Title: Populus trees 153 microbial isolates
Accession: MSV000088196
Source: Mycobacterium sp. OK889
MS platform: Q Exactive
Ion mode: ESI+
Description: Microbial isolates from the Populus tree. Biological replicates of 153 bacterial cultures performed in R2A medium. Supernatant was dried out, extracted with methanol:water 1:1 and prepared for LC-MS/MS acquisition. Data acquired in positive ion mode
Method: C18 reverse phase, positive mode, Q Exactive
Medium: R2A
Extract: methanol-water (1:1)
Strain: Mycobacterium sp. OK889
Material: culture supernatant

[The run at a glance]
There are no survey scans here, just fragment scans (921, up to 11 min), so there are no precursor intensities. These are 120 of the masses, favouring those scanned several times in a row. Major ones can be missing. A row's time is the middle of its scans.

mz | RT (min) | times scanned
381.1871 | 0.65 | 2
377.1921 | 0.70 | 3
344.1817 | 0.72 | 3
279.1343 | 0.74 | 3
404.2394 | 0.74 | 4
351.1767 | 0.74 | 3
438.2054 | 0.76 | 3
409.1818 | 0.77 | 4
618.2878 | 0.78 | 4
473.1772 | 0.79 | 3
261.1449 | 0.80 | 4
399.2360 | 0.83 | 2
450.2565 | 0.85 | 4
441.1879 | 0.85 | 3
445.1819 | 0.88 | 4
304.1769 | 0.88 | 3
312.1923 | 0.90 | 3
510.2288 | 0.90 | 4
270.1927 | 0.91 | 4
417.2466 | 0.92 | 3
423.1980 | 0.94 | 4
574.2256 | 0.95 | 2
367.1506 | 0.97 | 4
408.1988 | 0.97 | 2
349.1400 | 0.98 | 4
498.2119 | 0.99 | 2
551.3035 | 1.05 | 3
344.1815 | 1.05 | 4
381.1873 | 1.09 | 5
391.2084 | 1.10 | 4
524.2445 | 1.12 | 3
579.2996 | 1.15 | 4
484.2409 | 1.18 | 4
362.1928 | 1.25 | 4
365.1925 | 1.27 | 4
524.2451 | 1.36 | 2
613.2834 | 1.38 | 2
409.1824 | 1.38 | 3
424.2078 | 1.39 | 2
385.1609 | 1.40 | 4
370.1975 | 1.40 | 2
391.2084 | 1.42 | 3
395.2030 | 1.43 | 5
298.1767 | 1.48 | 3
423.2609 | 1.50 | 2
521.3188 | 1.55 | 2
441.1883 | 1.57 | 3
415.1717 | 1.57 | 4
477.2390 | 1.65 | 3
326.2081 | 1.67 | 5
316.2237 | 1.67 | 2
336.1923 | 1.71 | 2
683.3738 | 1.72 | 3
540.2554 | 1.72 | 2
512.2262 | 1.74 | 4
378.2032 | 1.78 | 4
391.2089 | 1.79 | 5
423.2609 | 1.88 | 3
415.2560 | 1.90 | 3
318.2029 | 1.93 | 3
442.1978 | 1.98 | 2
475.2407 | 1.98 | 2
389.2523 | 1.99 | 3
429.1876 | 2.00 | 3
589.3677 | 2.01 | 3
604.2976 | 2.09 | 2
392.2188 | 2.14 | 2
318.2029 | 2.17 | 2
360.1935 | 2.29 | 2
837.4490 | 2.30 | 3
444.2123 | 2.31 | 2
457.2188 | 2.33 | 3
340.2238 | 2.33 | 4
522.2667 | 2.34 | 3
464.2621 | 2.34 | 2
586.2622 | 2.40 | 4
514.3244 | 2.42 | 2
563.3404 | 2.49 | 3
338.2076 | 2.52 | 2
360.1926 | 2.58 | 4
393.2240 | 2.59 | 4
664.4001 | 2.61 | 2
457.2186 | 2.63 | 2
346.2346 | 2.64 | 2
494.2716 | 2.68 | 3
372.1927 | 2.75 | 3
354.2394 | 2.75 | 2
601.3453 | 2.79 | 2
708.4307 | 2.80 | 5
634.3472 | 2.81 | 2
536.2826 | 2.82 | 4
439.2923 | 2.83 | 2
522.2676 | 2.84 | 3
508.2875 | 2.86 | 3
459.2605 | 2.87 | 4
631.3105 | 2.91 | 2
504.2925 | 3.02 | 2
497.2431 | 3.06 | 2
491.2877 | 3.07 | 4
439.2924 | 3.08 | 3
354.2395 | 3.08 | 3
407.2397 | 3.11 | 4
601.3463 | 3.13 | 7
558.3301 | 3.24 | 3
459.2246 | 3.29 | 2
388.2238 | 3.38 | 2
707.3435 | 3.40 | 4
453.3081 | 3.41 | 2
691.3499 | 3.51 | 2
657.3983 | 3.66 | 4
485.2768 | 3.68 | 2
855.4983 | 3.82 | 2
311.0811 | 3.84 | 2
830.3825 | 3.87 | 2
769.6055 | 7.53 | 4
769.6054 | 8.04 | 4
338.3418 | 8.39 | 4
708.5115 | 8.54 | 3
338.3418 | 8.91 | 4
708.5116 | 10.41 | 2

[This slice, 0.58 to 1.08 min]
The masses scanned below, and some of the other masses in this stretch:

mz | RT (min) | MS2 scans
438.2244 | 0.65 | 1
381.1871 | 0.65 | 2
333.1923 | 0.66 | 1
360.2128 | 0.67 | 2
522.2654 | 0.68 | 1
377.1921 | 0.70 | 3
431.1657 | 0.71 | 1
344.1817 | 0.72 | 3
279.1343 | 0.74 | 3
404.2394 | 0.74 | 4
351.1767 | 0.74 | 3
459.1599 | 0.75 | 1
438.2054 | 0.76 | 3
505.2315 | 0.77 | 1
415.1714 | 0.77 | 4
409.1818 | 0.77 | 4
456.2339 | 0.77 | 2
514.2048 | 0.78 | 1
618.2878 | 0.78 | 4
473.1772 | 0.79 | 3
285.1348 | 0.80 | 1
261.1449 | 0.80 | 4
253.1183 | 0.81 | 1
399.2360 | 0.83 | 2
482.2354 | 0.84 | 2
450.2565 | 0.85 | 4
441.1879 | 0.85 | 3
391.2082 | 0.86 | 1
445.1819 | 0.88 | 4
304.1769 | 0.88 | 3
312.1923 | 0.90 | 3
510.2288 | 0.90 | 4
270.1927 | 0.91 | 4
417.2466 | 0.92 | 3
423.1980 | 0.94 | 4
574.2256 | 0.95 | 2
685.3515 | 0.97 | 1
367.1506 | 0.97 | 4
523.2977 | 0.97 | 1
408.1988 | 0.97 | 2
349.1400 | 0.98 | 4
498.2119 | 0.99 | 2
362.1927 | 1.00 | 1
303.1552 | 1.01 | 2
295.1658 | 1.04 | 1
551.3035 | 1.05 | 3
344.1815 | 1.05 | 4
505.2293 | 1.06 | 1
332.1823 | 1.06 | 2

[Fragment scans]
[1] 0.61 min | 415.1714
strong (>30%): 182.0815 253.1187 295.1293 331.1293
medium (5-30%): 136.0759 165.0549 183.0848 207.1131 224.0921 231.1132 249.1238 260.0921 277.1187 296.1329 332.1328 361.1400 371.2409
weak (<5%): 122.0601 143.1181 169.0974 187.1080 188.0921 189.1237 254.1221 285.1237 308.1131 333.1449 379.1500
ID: Likely formula C18H26N2O9 ([M+H]+, ion C18H27N2O9+). (p = 0.97). Likely class: Carboxylic acids and derivatives.
Peak formulas, by exact mass: 379.1500 = C18H23N2O7+ loss of 2 H2O; 361.1400 = C18H21N2O6+ loss of 3 H2O; 331.1293 = C17H19N2O5+; 295.1293 = C14H19N2O5+; 285.1237 = C16H17N2O3+; 277.1187 = C14H17N2O4+; 253.1187 = C12H17N2O4+; 249.1238 = C13H17N2O3+; 231.1132 = C13H15N2O2+; 224.0921 = C11H14NO4+; 207.1131 = C11H15N2O2+; 189.1237 = C8H17N2O3+; 182.0815 = C9H12NO3+; 165.0549 = C9H9O3+

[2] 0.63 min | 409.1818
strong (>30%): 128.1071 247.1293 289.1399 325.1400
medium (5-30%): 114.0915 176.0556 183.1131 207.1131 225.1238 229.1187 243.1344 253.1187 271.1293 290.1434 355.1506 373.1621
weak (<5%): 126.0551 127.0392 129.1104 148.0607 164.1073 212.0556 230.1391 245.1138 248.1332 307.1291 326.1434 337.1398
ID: Likely formula C16H28N2O10 ([M+H]+, ion C16H29N2O10+). (p = 0.75).
Peak formulas, by exact mass: 373.1621 = C16H25N2O8+ loss of 2 H2O; 355.1506 = C16H23N2O7+ loss of 3 H2O; 325.1400 = C15H21N2O6+; 307.1291 = C15H19N2O5+; 289.1399 = C12H21N2O6+; 271.1293 = C12H19N2O5+; 247.1293 = C10H19N2O5+; 243.1344 = C11H19N2O4+; 229.1187 = C10H17N2O4+; 225.1238 = C11H17N2O3+; 207.1131 = C11H15N2O2+; 183.1131 = C9H15N2O2+; 176.0556 = C6H10NO5+; 128.1071 = C7H14NO+; 126.0551 = C6H8NO2+; 114.0915 = C6H12NO+

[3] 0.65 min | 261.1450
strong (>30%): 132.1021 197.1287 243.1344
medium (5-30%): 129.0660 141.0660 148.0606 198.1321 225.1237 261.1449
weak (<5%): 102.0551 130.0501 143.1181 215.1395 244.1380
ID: The ion is C11H21N2O5+. (p = 1.00). Likely class: Carboxylic acids and derivatives. May be an in-source fragment.
Peak formulas, by exact mass: 261.1449 = C11H21N2O5+ precursor; 243.1344 = C11H19N2O4+ loss of H2O; 225.1237 = C11H17N2O3+ loss of 2 H2O; 197.1287 = C10H17N2O2+ loss of CH2O2 + H2O; 148.0606 = C5H10NO4+; 141.0660 = C6H9N2O2+; 132.1021 = C6H14NO2+; 129.0660 = C5H9N2O2+; 102.0551 = C4H8NO2+

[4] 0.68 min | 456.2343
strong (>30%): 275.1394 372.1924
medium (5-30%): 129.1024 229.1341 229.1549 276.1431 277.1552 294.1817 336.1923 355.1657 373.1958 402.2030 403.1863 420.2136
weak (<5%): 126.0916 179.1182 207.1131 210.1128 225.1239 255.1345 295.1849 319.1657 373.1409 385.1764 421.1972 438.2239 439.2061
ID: The ion is C21H34N3O8+. (p = 1.00). Likely class: Carboxylic acids and derivatives.
Peak formulas, by exact mass: 420.2136 = C21H30N3O6+ loss of 2 H2O; 403.1863 = C21H27N2O6+ loss of 2 H2O + NH3; 402.2030 = C21H28N3O5+ loss of 3 H2O; 372.1924 = C20H26N3O4+; 355.1657 = C20H23N2O4+; 336.1923 = C17H26N3O4+; 319.1657 = C17H23N2O4+; 294.1817 = C15H24N3O3+; 277.1552 = C15H21N2O3+; 275.1394 = C15H19N2O3+; 229.1549 = C11H21N2O3+; 229.1341 = C14H17N2O+; 129.1024 = C6H13N2O+

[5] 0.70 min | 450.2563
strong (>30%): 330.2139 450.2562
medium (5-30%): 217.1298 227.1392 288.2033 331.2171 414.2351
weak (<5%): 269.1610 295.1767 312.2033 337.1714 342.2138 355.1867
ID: No formula scored well. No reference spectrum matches.

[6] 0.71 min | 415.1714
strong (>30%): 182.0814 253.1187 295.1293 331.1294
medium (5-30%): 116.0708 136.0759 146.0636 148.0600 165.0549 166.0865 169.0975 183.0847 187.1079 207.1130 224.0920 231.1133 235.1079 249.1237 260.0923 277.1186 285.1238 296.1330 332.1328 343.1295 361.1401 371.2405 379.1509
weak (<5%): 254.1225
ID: Likely formula C18H26N2O9 ([M+H]+, ion C18H27N2O9+). (p = 0.96). Likely class: Carboxylic acids and derivatives.
Peak formulas, by exact mass: 379.1509 = C18H23N2O7+ loss of 2 H2O; 361.1401 = C18H21N2O6+ loss of 3 H2O; 343.1295 = C18H19N2O5+; 331.1294 = C17H19N2O5+; 295.1293 = C14H19N2O5+; 285.1238 = C16H17N2O3+; 277.1186 = C14H17N2O4+; 253.1187 = C12H17N2O4+; 249.1237 = C13H17N2O3+; 235.1079 = C12H15N2O3+; 231.1133 = C13H15N2O2+; 224.0920 = C11H14NO4+; 207.1130 = C11H15N2O2+; 187.1079 = C8H15N2O3+; 182.0814 = C9H12NO3+; 169.0975 = C8H13N2O2+; 166.0865 = C9H12NO2+; 165.0549 = C9H9O3+; 148.0600 = C5H10NO4+; 116.0708 = C5H10NO2+

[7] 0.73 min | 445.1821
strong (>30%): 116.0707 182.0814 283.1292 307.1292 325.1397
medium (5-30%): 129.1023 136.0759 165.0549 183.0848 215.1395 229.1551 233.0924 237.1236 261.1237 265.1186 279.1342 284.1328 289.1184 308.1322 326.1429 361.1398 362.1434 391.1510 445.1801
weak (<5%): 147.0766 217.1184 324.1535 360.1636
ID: Likely formula C19H28N2O10 ([M+H]+, ion C19H29N2O10+). (p = 0.95). Likely class: Carboxylic acids and derivatives.
Peak formulas, by exact mass: 445.1801 = C19H29N2O10+ precursor; 391.1510 = C19H23N2O7+ loss of 3 H2O; 361.1398 = C18H21N2O6+; 325.1397 = C15H21N2O6+; 307.1292 = C15H19N2O5+; 283.1292 = C13H19N2O5+; 279.1342 = C14H19N2O4+; 265.1186 = C13H17N2O4+; 261.1237 = C14H17N2O3+; 237.1236 = C12H17N2O3+; 233.0924 = C12H13N2O3+; 229.1551 = C11H21N2O3+; 217.1184 = C9H17N2O4+; 215.1395 = C10H19N2O3+; 182.0814 = C9H12NO3+; 165.0549 = C9H9O3+; 147.0766 = C5H11N2O3+; 129.1023 = C6H13N2O+; 116.0707 = C5H10NO2+

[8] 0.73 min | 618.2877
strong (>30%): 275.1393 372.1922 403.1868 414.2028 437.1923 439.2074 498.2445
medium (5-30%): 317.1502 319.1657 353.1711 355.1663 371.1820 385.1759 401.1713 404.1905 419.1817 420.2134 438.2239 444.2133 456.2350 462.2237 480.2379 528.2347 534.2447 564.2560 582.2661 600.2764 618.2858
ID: Likely formula C27H43N3O13 ([M+H]+, ion C27H44N3O13+). (p = 0.85).
Peak formulas, by exact mass: 618.2858 = C27H44N3O13+ precursor; 600.2764 = C27H42N3O12+ loss of H2O; 582.2661 = C27H40N3O11+ loss of 2 H2O; 564.2560 = C27H38N3O10+ loss of 3 H2O; 534.2447 = C26H36N3O9+; 528.2347 = C27H34N3O8+; 498.2445 = C23H36N3O9+; 462.2237 = C25H34O8+•; 456.2350 = C21H34N3O8+; 444.2133 = C25H32O7+•; 439.2074 = C21H31N2O8+; 438.2239 = C21H32N3O7+; 437.1923 = C21H29N2O8+; 420.2134 = C21H30N3O6+; 414.2028 = C24H30O6+•; 372.1922 = C22H28O5+•; 371.1820 = C17H27N2O7+; 353.1711 = C17H25N2O6+; 319.1657 = C17H23N2O4+; 317.1502 = C17H21N2O4+; 275.1393 = C15H19N2O3+

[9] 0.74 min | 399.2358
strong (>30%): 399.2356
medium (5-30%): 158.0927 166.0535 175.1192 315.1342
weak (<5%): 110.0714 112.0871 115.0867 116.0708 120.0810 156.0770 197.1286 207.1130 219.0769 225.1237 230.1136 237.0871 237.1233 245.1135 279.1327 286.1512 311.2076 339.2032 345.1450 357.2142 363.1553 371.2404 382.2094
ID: Likely formula C17H30N6O5 ([M+H]+, ion C17H31N6O5+). This scan alone may not settle the call. (p = 0.91).
Peak formulas, by exact mass: 399.2356 = C17H31N6O5+ precursor; 382.2094 = C17H28N5O5+ loss of NH3; 371.2404 = C16H31N6O4+ loss of CO; 357.2142 = C16H29N4O5+ loss of CH2N2; 339.2032 = C16H27N4O4+ loss of CH4N2O; 311.2076 = C15H27N4O3+ loss of C2H4N2O2; 286.1512 = C11H20N5O4+; 279.1327 = C12H17N5O3+•; 245.1135 = C10H17N2O5+; 237.1233 = C12H17N2O3+; 237.0871 = C11H13N2O4+; 230.1136 = C9H16N3O4+; 225.1237 = C11H17N2O3+; 219.0769 = C11H11N2O3+; 207.1130 = C11H15N2O2+; 197.1286 = C10H17N2O2+; 175.1192 = C6H15N4O2+; 166.0535 = C11H6N2+•; 158.0927 = C6H12N3O2+; 156.0770 = C6H10N3O2+; 116.0708 = C5H10NO2+; 115.0867 = C5H11N2O+; 112.0871 = C5H10N3+; 110.0714 = C5H8N3+

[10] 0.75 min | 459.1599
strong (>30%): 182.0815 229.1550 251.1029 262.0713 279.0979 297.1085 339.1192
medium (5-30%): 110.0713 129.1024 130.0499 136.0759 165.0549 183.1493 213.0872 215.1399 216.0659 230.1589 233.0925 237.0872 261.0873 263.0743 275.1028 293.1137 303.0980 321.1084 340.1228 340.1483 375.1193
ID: Likely formula C19H26N2O11 ([M+H]+, ion C19H27N2O11+). (p = 0.97). Likely class: Carboxylic acids and derivatives.
Peak formulas, by exact mass: 375.1193 = C18H19N2O7+; 339.1192 = C15H19N2O7+; 321.1084 = C15H17N2O6+; 297.1085 = C13H17N2O6+; 293.1137 = C14H17N2O5+; 279.0979 = C13H15N2O5+; 275.1028 = C14H15N2O4+; 262.0713 = C13H12NO5+; 261.0873 = C13H13N2O4+; 251.1029 = C12H15N2O4+; 237.0872 = C11H13N2O4+; 233.0925 = C12H13N2O3+; 229.1550 = C11H21N2O3+; 216.0659 = C12H10NO3+; 215.1399 = C10H19N2O3+; 213.0872 = C9H13N2O4+; 183.1493 = C10H19N2O+; 182.0815 = C9H12NO3+; 165.0549 = C9H9O3+; 130.0499 = C5H8NO3+; 129.1024 = C6H13N2O+

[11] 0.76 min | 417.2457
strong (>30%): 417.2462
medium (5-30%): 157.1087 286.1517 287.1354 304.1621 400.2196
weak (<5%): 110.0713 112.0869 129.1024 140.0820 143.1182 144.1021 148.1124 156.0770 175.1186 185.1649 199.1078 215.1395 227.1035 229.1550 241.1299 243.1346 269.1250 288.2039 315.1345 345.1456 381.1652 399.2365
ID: Likely formula C17H32N6O6 ([M+H]+, ion C17H33N6O6+). (p = 0.82).
Peak formulas, by exact mass: 417.2462 = C17H33N6O6+ precursor; 400.2196 = C17H30N5O6+ loss of NH3; 399.2365 = C17H31N6O5+ loss of H2O; 304.1621 = C11H22N5O5+; 288.2039 = C12H26N5O3+; 287.1354 = C11H19N4O5+; 286.1517 = C11H20N5O4+; 269.1250 = C11H17N4O4+; 243.1346 = C11H19N2O4+; 241.1299 = C10H17N4O3+; 229.1550 = C11H21N2O3+; 215.1395 = C10H19N2O3+; 199.1078 = C9H15N2O3+; 185.1649 = C10H21N2O+; 175.1186 = C6H15N4O2+; 157.1087 = C6H13N4O+; 156.0770 = C6H10N3O2+; 148.1124 = C10H14N+; 144.1021 = C7H14NO2+; 143.1182 = C7H15N2O+; 140.0820 = C6H10N3O+; 129.1024 = C6H13N2O+; 112.0869 = C5H10N3+; 110.0713 = C5H8N3+

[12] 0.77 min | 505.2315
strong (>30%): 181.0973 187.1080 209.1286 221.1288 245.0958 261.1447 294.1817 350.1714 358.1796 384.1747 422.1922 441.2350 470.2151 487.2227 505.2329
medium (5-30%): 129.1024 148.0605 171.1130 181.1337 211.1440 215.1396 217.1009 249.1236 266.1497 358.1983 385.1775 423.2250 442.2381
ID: Likely formula C21H36N4O8S ([M+H]+, ion C21H37N4O8S+). (p = 0.97). Likely class: Polypeptides.
Peak formulas, by exact mass: 505.2329 = C21H37N4O8S+ precursor; 487.2227 = C21H35N4O7S+ loss of H2O; 441.2350 = C20H33N4O7+ loss of CH4OS; 423.2250 = C20H31N4O6+; 422.1922 = C20H28N3O7+; 358.1983 = C16H28N3O6+; 358.1796 = C16H28N3O4S+; 350.1714 = C17H24N3O5+; 294.1817 = C15H24N3O3+; 266.1497 = C13H20N3O3+; 261.1447 = C11H21N2O5+; 249.1236 = C13H17N2O3+; 221.1288 = C12H17N2O2+; 215.1396 = C10H19N2O3+; 211.1440 = C11H19N2O2+; 209.1286 = C11H17N2O2+; 187.1080 = C8H15N2O3+; 181.1337 = C10H17N2O+; 181.0973 = C9H13N2O2+; 171.1130 = C8H15N2O2+; 148.0605 = C5H10NO4+; 129.1024 = C6H13N2O+

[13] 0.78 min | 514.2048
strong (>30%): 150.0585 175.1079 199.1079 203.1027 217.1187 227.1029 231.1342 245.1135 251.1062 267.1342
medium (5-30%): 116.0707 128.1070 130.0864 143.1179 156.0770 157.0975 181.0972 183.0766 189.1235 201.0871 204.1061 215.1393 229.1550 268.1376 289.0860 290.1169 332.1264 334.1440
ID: Best ion formula, uncertain: C19H36N3O11S+. (p = 0.53).
Peak formulas, by exact mass: 334.1440 = C13H24N3O5S+; 290.1169 = C11H20N3O4S+; 289.0860 = C11H17N2O5S+; 267.1342 = C13H19N2O4+; 245.1135 = C10H17N2O5+; 231.1342 = C10H19N2O4+; 229.1550 = C11H21N2O3+; 227.1029 = C10H15N2O4+; 217.1187 = C9H17N2O4+; 215.1393 = C10H19N2O3+; 203.1027 = C8H15N2O4+; 201.0871 = C8H13N2O4+; 199.1079 = C9H15N2O3+; 189.1235 = C8H17N2O3+; 183.0766 = C8H11N2O3+; 181.0972 = C9H13N2O2+; 175.1079 = C7H15N2O3+; 157.0975 = C7H13N2O2+; 156.0770 = C6H10N3O2+; 150.0585 = C5H12NO2S+; 143.1179 = C7H15N2O+; 130.0864 = C6H12NO2+; 128.1070 = C7H14NO+; 116.0707 = C5H10NO2+

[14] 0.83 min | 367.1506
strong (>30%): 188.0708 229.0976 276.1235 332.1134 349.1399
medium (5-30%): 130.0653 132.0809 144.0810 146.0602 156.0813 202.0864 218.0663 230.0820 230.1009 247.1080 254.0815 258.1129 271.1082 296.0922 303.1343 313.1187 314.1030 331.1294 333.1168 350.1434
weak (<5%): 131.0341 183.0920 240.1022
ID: Likely 1-beta-D-Glucopyranosyl-L-tryptophan, NC(Cc1cn(C2OC(CO)C(O)C(O)C2O)c2ccccc12)C(=O)O or a close isomer (C17H22N2O7, [M+H]+). (p = 0.84).
Peak formulas, by exact mass: 349.1399 = C17H21N2O6+ loss of H2O; 332.1134 = C17H18NO6+ loss of H2O + NH3; 331.1294 = C17H19N2O5+ loss of 2 H2O; 314.1030 = C17H16NO5+ loss of 2 H2O + NH3; 313.1187 = C17H17N2O4+ loss of 3 H2O; 303.1343 = C16H19N2O4+ loss of CH2O2 + H2O; 296.0922 = C17H14NO4+; 276.1235 = C15H18NO4+ loss of C2H5NO3; 271.1082 = C15H15N2O3+; 258.1129 = C15H16NO3+; 254.0815 = C15H12NO3+; 247.1080 = C13H15N2O3+; 240.1022 = C15H14NO2+; 230.0820 = C13H12NO3+; 229.0976 = C13H13N2O2+; 218.0663 = C8H12NO6+; 202.0864 = C12H12NO2+; 188.0708 = C11H10NO2+; 183.0920 = C12H11N2+; 156.0813 = C11H10N+; 146.0602 = C9H8NO+; 144.0810 = C10H10N+; 132.0809 = C9H10N+; 131.0341 = C5H7O4+; 130.0653 = C9H8N+

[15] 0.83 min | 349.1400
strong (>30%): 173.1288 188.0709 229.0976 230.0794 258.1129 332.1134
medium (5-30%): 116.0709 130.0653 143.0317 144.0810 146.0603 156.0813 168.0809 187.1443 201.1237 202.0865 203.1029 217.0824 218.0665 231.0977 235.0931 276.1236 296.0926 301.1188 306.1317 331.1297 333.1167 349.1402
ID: Appears at about the same time as scan 14, and the two masses fit one molecule, C17H22N2O7, as [M+H]+ there and [M+H-H2O]+ here. So this ion is probably C17H21N2O6+.
Peak formulas, by exact mass: 349.1402 = C17H21N2O6+ precursor; 332.1134 = C17H18NO6+ loss of NH3; 331.1297 = C17H19N2O5+ loss of H2O; 301.1188 = C16H17N2O4+ loss of CH4O2; 296.0926 = C17H14NO4+ loss of 2 H2O + NH3; 276.1236 = C15H18NO4+ loss of C2H3NO2; 258.1129 = C15H16NO3+ loss of C2H5NO3; 235.0931 = C8H15N2O6+; 231.0977 = C9H15N2O5+; 230.0794 = C10H14O6+•; 229.0976 = C13H13N2O2+; 218.0665 = C8H12NO6+; 217.0824 = C8H13N2O5+; 203.1029 = C8H15N2O4+; 202.0865 = C12H12NO2+; 201.1237 = C9H17N2O3+; 188.0709 = C11H10NO2+; 168.0809 = C12H10N+; 156.0813 = C11H10N+; 146.0603 = C9H8NO+; 144.0810 = C10H10N+; 130.0653 = C9H8N+; 116.0709 = C5H10NO2+

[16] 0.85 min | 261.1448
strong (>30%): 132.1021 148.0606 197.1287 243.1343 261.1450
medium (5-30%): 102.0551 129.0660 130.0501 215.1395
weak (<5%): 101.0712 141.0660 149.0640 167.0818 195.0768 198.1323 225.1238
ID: The ion is C11H21N2O5+. (p = 1.00). Likely class: Carboxylic acids and derivatives.
Peak formulas, by exact mass: 261.1450 = C11H21N2O5+ precursor; 243.1343 = C11H19N2O4+ loss of H2O; 225.1238 = C11H17N2O3+ loss of 2 H2O; 215.1395 = C10H19N2O3+ loss of CH2O2; 197.1287 = C10H17N2O2+ loss of CH2O2 + H2O; 195.0768 = C9H11N2O3+; 148.0606 = C5H10NO4+; 132.1021 = C6H14NO2+; 130.0501 = C5H8NO3+; 129.0660 = C5H9N2O2+; 102.0551 = C4H8NO2+

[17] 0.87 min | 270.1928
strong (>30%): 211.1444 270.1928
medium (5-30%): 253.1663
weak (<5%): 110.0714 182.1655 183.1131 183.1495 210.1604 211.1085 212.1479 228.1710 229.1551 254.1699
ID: Likely formula C12H23N5O2 ([M+H]+, ion C12H24N5O2+). (p = 0.99). Likely class: Carboxylic acids and derivatives.
Peak formulas, by exact mass: 270.1928 = C12H24N5O2+ precursor; 253.1663 = C12H21N4O2+ loss of NH3; 211.1444 = C11H19N2O2+ loss of CH5N3; 210.1604 = C11H20N3O+ loss of CH4N2O; 183.1495 = C10H19N2O+ loss of C2H5N3O
Structure candidates for C12H23N5O2 [M+H]+, most likely first: cyclo(L-Leu-Arg), CC(C)CC1NC(=O)C(CCCNC(=N)N)NC1=O 42%; CCC(C)C1NC(=O)C(CCCNC(=N)N)NC1=O (in silico) 4%; something else 54%

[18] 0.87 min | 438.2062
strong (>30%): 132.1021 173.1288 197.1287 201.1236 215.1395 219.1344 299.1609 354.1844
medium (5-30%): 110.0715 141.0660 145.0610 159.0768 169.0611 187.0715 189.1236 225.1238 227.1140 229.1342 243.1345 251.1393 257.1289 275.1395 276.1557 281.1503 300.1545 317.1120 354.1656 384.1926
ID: Likely formula C17H31N3O10 ([M+H]+, ion C17H32N3O10+). (p = 0.91).
Peak formulas, by exact mass: 354.1656 = C16H24N3O6+; 300.1545 = C13H22N3O5+; 299.1609 = C14H23N2O5+; 281.1503 = C14H21N2O4+; 276.1557 = C11H22N3O5+; 275.1395 = C15H19N2O3+; 257.1289 = C15H17N2O2+; 243.1345 = C11H19N2O4+; 229.1342 = C14H17N2O+; 225.1238 = C11H17N2O3+; 219.1344 = C9H19N2O4+; 215.1395 = C10H19N2O3+; 201.1236 = C9H17N2O3+; 197.1287 = C10H17N2O2+; 189.1236 = C8H17N2O3+; 187.0715 = C7H11N2O4+; 173.1288 = C8H17N2O2+; 169.0611 = C7H9N2O3+; 159.0768 = C6H11N2O3+; 145.0610 = C5H9N2O3+; 141.0660 = C6H9N2O2+; 132.1021 = C6H14NO2+; 110.0715 = C5H8N3+

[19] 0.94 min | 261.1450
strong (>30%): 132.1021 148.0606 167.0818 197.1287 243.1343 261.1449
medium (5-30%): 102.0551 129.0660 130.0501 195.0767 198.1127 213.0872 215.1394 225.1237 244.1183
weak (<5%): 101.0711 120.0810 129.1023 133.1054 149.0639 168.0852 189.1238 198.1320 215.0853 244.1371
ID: The ion is C11H21N2O5+. (p = 1.00). Likely class: Carboxylic acids and derivatives.
Peak formulas, by exact mass: 261.1449 = C11H21N2O5+ precursor; 244.1183 = C11H18NO5+ loss of NH3; 243.1343 = C11H19N2O4+ loss of H2O; 225.1237 = C11H17N2O3+ loss of 2 H2O; 215.1394 = C10H19N2O3+ loss of CH2O2; 213.0872 = C9H13N2O4+; 198.1127 = C10H16NO3+ loss of CH5NO2; 197.1287 = C10H17N2O2+ loss of CH2O2 + H2O; 195.0767 = C9H11N2O3+; 167.0818 = C8H11N2O2+; 148.0606 = C5H10NO4+; 132.1021 = C6H14NO2+; 130.0501 = C5H8NO3+; 129.0660 = C5H9N2O2+; 102.0551 = C4H8NO2+

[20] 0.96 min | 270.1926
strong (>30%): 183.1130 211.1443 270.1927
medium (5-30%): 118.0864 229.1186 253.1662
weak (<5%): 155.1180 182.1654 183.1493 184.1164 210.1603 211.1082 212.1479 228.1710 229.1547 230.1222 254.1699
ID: Likely formula C12H23N5O2 ([M+H]+, ion C12H24N5O2+). (p = 0.96). Likely class: Carboxylic acids and derivatives.
Peak formulas, by exact mass: 270.1927 = C12H24N5O2+ precursor; 253.1662 = C12H21N4O2+ loss of NH3; 211.1443 = C11H19N2O2+ loss of CH5N3; 210.1603 = C11H20N3O+ loss of CH4N2O; 183.1493 = C10H19N2O+ loss of C2H5N3O; 183.1130 = C9H15N2O2+ loss of C3H9N3; 118.0864 = C5H12NO2+
Structure candidates for C12H23N5O2 [M+H]+, most likely first: cyclo(L-Leu-Arg), CC(C)CC1NC(=O)C(CCCNC(=N)N)NC1=O 50%; CCC(C)C1NC(=O)C(CCCNC(=N)N)NC1=O (in silico) 6%; something else 44%

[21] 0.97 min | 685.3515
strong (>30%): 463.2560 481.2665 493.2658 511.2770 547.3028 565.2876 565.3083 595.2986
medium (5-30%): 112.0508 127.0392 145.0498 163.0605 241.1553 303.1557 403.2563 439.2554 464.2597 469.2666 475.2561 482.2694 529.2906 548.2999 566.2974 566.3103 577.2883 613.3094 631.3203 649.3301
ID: Mass differences fit 2 H2O to 649.3301, 3 H2O to 631.3203. By mass alone: 163.0605 C6H11O5+, 145.0498 C6H9O4+, 127.0392 C6H7O3+, 112.0508 C4H6N3O+. No formula scored well. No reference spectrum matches.

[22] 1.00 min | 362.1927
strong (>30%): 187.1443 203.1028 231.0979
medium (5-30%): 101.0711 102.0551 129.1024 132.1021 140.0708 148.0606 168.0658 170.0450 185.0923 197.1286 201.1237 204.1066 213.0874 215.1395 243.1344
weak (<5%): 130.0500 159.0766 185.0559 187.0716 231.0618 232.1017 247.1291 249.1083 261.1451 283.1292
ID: The ion is C15H28N3O7+. (p = 1.00).
Peak formulas, by exact mass: 243.1344 = C11H19N2O4+; 231.0979 = C9H15N2O5+; 215.1395 = C10H19N2O3+; 213.0874 = C9H13N2O4+; 203.1028 = C8H15N2O4+; 201.1237 = C9H17N2O3+; 197.1286 = C10H17N2O2+; 187.1443 = C9H19N2O2+; 185.0923 = C8H13N2O3+; 170.0450 = C7H8NO4+; 168.0658 = C8H10NO3+; 159.0766 = C6H11N2O3+; 148.0606 = C5H10NO4+; 140.0708 = C7H10NO2+; 132.1021 = C6H14NO2+; 129.1024 = C6H13N2O+; 102.0551 = C4H8NO2+; 101.0711 = C4H9N2O+

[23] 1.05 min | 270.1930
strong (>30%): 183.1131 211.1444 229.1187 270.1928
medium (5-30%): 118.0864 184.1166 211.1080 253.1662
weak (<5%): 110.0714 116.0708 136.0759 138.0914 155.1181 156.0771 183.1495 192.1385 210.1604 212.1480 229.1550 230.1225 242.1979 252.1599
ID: Likely formula C12H23N5O2 ([M+H]+, ion C12H24N5O2+). (p = 0.95). Likely class: Carboxylic acids and derivatives.
Peak formulas, by exact mass: 270.1928 = C12H24N5O2+ precursor; 253.1662 = C12H21N4O2+ loss of NH3; 211.1444 = C11H19N2O2+ loss of CH5N3; 183.1495 = C10H19N2O+ loss of C2H5N3O; 183.1131 = C9H15N2O2+ loss of C3H9N3; 156.0771 = C6H10N3O2+; 118.0864 = C5H12NO2+; 116.0708 = C5H10NO2+; 110.0714 = C5H8N3+
Structure candidates for C12H23N5O2 [M+H]+, most likely first: cyclo(L-Leu-Arg), CC(C)CC1NC(=O)C(CCCNC(=N)N)NC1=O 50%; CCC(C)C1NC(=O)C(CCCNC(=N)N)NC1=O (in silico) 6%; something else 44%

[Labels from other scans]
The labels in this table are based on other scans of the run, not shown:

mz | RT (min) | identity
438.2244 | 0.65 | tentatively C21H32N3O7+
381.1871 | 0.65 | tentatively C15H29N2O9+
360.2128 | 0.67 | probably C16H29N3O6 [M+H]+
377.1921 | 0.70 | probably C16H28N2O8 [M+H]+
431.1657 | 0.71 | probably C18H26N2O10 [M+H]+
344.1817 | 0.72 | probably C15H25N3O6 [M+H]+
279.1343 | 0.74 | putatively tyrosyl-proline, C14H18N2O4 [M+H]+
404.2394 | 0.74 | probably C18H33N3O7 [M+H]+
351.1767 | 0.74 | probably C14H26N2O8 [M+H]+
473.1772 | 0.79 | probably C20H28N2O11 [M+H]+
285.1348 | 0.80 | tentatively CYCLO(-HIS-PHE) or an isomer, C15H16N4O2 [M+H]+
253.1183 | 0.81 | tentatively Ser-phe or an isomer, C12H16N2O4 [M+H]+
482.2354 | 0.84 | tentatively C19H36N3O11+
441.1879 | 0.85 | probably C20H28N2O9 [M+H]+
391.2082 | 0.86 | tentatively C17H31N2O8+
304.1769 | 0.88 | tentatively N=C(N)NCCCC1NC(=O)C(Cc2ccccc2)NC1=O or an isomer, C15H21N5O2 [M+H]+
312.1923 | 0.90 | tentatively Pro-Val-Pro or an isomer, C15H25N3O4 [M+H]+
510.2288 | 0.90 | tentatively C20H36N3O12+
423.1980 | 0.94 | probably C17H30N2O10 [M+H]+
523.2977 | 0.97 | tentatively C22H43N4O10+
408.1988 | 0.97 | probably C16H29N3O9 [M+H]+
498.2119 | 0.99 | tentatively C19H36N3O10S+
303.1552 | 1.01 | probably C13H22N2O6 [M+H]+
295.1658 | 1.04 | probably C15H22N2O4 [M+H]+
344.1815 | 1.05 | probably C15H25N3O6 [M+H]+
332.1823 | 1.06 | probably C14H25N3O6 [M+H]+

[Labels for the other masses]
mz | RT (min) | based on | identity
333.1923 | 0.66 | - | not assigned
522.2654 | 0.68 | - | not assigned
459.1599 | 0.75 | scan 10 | probably C19H26N2O11 [M+H]+
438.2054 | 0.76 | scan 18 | probably C17H31N3O10 [M+H]+
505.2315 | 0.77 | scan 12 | probably C21H36N4O8S [M+H]+
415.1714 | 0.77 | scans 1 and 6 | probably C18H26N2O9 [M+H]+
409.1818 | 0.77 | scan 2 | probably C16H28N2O10 [M+H]+
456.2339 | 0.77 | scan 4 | C21H34N3O8+
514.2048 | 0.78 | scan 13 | tentatively C19H36N3O11S+
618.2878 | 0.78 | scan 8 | probably C27H43N3O13 [M+H]+
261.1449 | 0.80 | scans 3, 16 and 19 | C11H21N2O5+
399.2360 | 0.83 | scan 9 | probably C17H30N6O5 [M+H]+
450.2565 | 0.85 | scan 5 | not assigned
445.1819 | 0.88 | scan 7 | probably C19H28N2O10 [M+H]+
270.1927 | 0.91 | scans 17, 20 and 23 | probably C12H23N5O2 [M+H]+
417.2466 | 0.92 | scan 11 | probably C17H32N6O6 [M+H]+
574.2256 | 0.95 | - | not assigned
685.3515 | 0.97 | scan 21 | not assigned
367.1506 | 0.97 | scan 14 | likely 1-beta-D-Glucopyranosyl-L-tryptophan or an isomer, C17H22N2O7 [M+H]+
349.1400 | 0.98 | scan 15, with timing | probably [M+H-H2O]+ of the molecule that gives 367.1506 (likely 1-beta-D-Glucopyranosyl-L-tryptophan or an isomer)
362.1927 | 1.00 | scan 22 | C15H28N3O7+
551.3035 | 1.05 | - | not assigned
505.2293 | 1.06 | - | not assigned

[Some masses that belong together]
- At 0.97 min, 2 masses probably come from one molecule, likely 1-beta-D-Glucopyranosyl-L-tryptophan or an isomer (C17H22N2O7): 367.1506 [M+H]+ and 349.1400 [M+H-H2O]+.